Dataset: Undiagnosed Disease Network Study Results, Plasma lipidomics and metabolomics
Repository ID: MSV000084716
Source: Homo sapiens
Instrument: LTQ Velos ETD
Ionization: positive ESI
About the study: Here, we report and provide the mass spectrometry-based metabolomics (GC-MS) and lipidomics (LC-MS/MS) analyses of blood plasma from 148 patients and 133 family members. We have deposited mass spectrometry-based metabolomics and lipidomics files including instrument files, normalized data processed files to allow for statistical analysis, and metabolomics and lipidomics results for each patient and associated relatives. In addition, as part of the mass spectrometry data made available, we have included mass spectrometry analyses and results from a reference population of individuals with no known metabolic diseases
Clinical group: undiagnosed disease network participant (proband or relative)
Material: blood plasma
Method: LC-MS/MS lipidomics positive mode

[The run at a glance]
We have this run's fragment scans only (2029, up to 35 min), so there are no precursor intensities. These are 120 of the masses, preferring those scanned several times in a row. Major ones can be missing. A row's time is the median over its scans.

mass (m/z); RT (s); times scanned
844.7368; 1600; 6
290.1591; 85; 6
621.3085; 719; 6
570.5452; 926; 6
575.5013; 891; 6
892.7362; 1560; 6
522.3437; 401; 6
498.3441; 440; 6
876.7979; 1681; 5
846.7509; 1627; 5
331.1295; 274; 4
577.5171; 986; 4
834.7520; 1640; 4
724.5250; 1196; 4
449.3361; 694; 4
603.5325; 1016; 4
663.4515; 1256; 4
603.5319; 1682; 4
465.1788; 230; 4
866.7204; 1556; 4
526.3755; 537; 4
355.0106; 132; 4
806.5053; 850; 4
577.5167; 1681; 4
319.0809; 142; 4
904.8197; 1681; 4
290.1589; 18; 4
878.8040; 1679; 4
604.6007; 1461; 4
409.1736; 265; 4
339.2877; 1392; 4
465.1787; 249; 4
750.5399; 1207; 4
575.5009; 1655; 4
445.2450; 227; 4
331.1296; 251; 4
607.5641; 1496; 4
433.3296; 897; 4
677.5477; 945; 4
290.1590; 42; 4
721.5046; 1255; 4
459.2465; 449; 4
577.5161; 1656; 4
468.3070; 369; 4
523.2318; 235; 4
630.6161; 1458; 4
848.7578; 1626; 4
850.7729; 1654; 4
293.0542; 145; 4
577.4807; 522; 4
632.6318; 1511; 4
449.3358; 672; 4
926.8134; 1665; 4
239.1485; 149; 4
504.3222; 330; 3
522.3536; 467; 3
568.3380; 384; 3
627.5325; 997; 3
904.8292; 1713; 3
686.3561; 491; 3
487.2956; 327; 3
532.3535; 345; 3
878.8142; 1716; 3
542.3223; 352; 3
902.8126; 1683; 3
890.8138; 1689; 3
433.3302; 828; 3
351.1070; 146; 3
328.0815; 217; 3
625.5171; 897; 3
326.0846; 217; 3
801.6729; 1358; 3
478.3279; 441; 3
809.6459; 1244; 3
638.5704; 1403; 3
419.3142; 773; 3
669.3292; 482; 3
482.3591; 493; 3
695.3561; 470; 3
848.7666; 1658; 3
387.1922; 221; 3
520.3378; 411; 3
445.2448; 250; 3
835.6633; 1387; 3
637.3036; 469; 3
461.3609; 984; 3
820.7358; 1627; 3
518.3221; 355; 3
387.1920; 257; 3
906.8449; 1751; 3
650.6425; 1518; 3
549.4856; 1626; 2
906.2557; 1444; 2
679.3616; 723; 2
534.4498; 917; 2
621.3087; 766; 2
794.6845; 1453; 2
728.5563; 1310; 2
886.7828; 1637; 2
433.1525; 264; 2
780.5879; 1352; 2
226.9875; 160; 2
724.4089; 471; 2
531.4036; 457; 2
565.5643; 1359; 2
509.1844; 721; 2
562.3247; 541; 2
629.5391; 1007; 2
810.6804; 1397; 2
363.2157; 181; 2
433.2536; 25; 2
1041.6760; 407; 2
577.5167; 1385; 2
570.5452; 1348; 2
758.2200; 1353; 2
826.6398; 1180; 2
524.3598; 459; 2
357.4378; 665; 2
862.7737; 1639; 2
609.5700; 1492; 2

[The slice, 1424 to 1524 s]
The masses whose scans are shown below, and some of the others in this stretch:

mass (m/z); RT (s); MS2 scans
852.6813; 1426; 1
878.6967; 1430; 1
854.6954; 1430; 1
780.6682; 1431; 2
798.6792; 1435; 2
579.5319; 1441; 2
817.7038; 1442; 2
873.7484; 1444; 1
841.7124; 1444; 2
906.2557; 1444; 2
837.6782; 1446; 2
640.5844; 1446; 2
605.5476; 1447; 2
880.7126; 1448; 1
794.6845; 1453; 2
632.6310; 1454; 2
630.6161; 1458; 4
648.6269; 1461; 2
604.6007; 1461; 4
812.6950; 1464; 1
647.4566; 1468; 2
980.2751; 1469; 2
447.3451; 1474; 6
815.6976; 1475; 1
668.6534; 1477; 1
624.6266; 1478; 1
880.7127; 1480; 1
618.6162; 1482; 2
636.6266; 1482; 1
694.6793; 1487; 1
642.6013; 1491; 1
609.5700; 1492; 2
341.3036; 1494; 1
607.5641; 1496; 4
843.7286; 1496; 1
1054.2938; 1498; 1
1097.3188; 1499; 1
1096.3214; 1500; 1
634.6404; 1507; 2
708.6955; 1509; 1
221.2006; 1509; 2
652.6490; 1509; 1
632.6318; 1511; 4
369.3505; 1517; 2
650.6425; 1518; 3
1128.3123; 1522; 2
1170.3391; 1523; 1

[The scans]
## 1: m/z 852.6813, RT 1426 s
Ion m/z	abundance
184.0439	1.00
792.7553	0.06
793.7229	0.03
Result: Best ion formula, uncertain: C50H95NO7P+. A better scan would help confirm this. Confidence 0.78.

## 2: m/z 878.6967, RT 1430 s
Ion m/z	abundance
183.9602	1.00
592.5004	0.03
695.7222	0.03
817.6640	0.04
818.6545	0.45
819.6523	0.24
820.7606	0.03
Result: Best ion formula, uncertain: C52H97NO7P+. A better scan would help confirm this. Some main peaks are unassigned, so the spectrum may be mixed.

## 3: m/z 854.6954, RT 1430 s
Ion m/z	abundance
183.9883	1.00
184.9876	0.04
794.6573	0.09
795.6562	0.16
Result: Best ion formula, uncertain: C50H97NO7P+. A better scan would help confirm this.

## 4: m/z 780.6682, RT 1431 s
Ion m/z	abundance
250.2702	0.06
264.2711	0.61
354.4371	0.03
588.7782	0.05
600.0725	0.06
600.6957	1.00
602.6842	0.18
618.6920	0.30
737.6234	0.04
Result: Ion formula C47H90NO7+; adduct and structure open. A better scan would help confirm this.

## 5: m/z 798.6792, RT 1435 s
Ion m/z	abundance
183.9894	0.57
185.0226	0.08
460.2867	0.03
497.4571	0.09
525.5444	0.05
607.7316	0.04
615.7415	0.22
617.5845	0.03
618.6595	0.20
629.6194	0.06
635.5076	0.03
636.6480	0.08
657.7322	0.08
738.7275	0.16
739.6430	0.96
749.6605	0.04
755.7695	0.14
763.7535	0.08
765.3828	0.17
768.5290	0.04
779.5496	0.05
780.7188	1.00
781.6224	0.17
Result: Ion formula C47H92NO8+; adduct and structure open. A better scan would help confirm this.

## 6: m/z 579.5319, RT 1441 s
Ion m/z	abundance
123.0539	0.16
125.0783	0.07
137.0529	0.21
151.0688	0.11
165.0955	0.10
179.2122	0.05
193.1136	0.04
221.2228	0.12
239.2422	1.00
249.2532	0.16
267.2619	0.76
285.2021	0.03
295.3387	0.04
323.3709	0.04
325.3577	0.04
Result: Ion formula C37H71O4+; adduct and structure open. A better scan would help confirm this.

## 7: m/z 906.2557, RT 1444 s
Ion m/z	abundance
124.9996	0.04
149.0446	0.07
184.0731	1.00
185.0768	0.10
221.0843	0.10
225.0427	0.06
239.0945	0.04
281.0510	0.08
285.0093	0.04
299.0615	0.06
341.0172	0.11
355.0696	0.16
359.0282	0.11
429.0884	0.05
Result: Reads as siloxane background ion. Confidence 0.95.

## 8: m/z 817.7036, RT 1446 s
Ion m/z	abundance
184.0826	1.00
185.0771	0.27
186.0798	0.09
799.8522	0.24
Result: Best ion formula, uncertain: C47H96N2O6P+. The selected precursor is its M+2 isotope peak.

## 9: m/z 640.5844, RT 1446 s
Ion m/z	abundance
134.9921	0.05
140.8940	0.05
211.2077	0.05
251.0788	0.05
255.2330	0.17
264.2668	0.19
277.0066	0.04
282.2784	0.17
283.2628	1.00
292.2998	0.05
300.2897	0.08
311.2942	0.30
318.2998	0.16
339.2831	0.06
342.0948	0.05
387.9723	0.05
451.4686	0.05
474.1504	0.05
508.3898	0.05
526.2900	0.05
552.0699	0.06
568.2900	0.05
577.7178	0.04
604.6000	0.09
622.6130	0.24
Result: Ion C39H78NO5+, likely [M+NH4]+ of C39H74O5; structure open. A better scan would help confirm this. Confidence 0.92.
Peaks: 318.2998 C18H40NO3+ | 311.2942 C20H39O2+ | 300.2897 C18H38NO2+ | 292.2998 C20H38N+ | 283.2628 C18H35O2+ | 282.2784 C18H36NO+

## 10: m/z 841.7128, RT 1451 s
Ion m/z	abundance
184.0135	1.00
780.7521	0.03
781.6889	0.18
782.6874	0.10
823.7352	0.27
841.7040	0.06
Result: Probably SM 44:2;O2, C49H97N2O6P, as [M+H]+. A better scan would help confirm this. Confidence 0.76.

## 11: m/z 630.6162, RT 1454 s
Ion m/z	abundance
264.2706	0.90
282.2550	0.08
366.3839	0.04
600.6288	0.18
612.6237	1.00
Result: Ion formula C42H80NO2+; adduct and structure open. A better scan would help confirm this. Some main peaks are unassigned, so the spectrum may be mixed.

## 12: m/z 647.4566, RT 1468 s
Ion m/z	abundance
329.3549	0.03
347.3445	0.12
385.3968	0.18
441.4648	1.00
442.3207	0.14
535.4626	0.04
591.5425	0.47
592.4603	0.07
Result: Ion formula C42H64O3P+; adduct and structure open. A better scan would help confirm this.

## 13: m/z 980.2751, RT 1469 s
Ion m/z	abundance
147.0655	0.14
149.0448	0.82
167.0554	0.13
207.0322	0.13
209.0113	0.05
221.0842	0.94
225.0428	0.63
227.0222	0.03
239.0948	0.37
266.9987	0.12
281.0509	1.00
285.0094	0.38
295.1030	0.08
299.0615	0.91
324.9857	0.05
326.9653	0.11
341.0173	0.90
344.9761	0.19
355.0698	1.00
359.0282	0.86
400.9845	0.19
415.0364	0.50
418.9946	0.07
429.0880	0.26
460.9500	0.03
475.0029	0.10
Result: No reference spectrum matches. No formula scored well. Small ions: 149.0448 C5H9O5+, 147.0655 C6H11O4+.

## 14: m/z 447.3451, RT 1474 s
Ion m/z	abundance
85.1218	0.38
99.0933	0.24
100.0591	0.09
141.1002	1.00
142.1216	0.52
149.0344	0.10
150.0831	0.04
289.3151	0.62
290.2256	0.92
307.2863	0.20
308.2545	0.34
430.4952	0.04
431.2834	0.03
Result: Best ion formula, uncertain: C28H47O4+. A better scan would help confirm this. Some main peaks are unassigned, so the spectrum may be mixed.

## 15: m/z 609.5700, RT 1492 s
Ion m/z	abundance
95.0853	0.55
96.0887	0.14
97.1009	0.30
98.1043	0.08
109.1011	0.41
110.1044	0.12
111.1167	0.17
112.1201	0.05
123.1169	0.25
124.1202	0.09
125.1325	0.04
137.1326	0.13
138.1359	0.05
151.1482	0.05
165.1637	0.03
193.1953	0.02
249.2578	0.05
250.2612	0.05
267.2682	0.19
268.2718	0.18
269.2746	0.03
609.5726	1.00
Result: Best ion formula, uncertain: C39H75O4+.

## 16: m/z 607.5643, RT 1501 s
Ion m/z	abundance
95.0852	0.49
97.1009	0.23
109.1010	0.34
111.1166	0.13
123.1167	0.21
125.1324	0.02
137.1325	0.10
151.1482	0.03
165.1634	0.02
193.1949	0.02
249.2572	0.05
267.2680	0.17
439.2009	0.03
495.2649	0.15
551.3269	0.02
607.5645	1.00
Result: Ion formula C39H75O4+; adduct and structure open. Confidence 1.00. Class: Glycerolipids.
Peaks: 607.5645 C39H75O4+ precursor | 267.2680 C18H35O+ | 249.2572 C18H33+ | 193.1949 C14H25+ | 151.1482 C11H19+ | 137.1325 C10H17+ | 125.1324 C9H17+ | 123.1167 C9H15+ | 111.1166 C8H15+ | 109.1010 C8H13+ | 97.1009 C7H13+ | 95.0852 C7H11+

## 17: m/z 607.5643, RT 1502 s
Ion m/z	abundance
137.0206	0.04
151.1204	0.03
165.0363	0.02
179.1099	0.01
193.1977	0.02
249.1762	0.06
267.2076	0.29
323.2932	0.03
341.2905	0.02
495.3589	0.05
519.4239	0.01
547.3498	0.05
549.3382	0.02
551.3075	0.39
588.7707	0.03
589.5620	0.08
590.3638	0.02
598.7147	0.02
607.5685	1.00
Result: Best ion formula, uncertain: C39H75O4+. A better scan would help confirm this.

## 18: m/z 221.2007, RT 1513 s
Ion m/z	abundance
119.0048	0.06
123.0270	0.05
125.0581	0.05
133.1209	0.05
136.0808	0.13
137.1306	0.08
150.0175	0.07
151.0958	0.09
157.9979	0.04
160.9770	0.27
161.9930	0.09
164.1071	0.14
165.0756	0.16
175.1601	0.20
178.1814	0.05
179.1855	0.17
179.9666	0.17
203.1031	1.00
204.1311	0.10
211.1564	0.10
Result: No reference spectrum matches. No formula scored well. Mass differences fit C2H6O to 175.1601.

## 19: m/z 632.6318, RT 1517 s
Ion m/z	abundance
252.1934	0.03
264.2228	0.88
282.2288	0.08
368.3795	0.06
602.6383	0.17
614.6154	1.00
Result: Ion formula C42H82NO2+; adduct and structure open. A better scan would help confirm this.

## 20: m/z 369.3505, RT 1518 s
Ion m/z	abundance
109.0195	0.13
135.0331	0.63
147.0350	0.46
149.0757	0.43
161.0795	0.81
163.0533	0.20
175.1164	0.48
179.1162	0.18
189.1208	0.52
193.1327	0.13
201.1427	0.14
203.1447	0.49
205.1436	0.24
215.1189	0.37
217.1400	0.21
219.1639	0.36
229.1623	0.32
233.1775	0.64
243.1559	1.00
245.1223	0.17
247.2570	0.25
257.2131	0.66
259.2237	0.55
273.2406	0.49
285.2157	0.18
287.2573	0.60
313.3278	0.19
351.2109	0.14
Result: Best ion formula, uncertain: C27H45+. A better scan would help confirm this. Some main peaks are unassigned, so the spectrum may be mixed.

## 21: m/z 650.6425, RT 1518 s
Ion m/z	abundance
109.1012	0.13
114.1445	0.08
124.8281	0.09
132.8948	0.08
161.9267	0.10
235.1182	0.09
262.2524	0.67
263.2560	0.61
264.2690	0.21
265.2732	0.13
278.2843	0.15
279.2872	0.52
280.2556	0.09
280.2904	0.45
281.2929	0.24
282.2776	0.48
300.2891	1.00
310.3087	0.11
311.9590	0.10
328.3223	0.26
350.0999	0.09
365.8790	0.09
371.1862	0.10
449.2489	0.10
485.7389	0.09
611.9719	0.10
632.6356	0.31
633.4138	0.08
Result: Ion formula C42H84NO3+; adduct and structure open.

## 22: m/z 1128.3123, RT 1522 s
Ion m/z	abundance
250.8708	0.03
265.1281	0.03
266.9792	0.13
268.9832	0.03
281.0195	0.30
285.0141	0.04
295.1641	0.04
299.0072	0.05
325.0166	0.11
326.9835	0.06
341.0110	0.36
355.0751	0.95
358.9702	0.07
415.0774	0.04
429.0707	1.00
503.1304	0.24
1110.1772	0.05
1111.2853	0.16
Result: Reads as siloxane background ion. A better scan would help confirm this. Confidence 0.93.

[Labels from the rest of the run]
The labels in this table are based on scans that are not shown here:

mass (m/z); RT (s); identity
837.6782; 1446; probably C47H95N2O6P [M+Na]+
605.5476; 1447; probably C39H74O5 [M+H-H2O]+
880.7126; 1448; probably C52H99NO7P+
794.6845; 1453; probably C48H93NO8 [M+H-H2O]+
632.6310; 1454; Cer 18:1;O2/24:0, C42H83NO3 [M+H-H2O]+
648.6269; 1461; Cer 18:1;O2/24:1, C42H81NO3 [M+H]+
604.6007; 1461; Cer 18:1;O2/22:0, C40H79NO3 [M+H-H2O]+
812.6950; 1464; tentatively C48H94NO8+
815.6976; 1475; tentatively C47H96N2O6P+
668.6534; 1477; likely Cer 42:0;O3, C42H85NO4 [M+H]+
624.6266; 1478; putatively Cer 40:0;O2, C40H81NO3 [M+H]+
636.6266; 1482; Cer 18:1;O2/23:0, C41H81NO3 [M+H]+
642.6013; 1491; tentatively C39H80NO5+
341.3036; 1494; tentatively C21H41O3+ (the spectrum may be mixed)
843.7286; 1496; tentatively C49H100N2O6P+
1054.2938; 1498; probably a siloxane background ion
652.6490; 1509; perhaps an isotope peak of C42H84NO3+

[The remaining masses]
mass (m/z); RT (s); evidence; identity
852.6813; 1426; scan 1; tentatively C50H95NO7P+
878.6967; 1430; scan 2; tentatively C52H97NO7P+ (the spectrum may be mixed)
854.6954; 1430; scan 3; tentatively C50H97NO7P+
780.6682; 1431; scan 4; probably C47H90NO7+
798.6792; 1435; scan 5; probably C47H92NO8+
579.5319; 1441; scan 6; probably C37H71O4+
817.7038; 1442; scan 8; perhaps an isotope peak of C47H96N2O6P+
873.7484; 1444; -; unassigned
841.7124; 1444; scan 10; likely SM 44:2;O2, C49H97N2O6P [M+H]+
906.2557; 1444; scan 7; probably a siloxane background ion
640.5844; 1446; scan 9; probably C39H74O5 [M+NH4]+
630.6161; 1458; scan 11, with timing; probably [M+H-H2O]+ of the molecule that gives 648.6269 (Cer 18:1;O2/24:1)
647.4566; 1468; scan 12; probably C42H64O3P+
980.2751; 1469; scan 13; unassigned
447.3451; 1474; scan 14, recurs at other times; tentatively C28H47O4+ (the spectrum may be mixed) (perhaps background, or a peak's tail)
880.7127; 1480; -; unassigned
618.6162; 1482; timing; probably [M+H-H2O]+ of the molecule that gives 636.6266 (Cer 18:1;O2/23:0)
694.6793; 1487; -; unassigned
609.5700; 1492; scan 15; perhaps an isotope peak of C39H75O4+
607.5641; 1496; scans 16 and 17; C39H75O4+
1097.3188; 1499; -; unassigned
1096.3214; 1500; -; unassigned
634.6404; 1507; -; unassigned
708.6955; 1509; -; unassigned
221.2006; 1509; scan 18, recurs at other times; unassigned (perhaps background, or a peak's tail)
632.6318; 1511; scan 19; probably C42H82NO2+
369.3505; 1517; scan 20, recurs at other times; tentatively C27H45+ (the spectrum may be mixed) (perhaps background, or a peak's tail)
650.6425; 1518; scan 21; probably C42H84NO3+
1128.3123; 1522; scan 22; probably a siloxane background ion
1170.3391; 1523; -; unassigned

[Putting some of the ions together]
- At 1461 s, 2 masses probably come from one molecule, Cer 18:1;O2/24:1 (C42H81NO3): 648.6269 [M+H]+ and 630.6161 [M+H-H2O]+.
- At 1482 s, 2 masses probably come from one molecule, Cer 18:1;O2/23:0 (C41H81NO3): 636.6266 [M+H]+ and 618.6162 [M+H-H2O]+.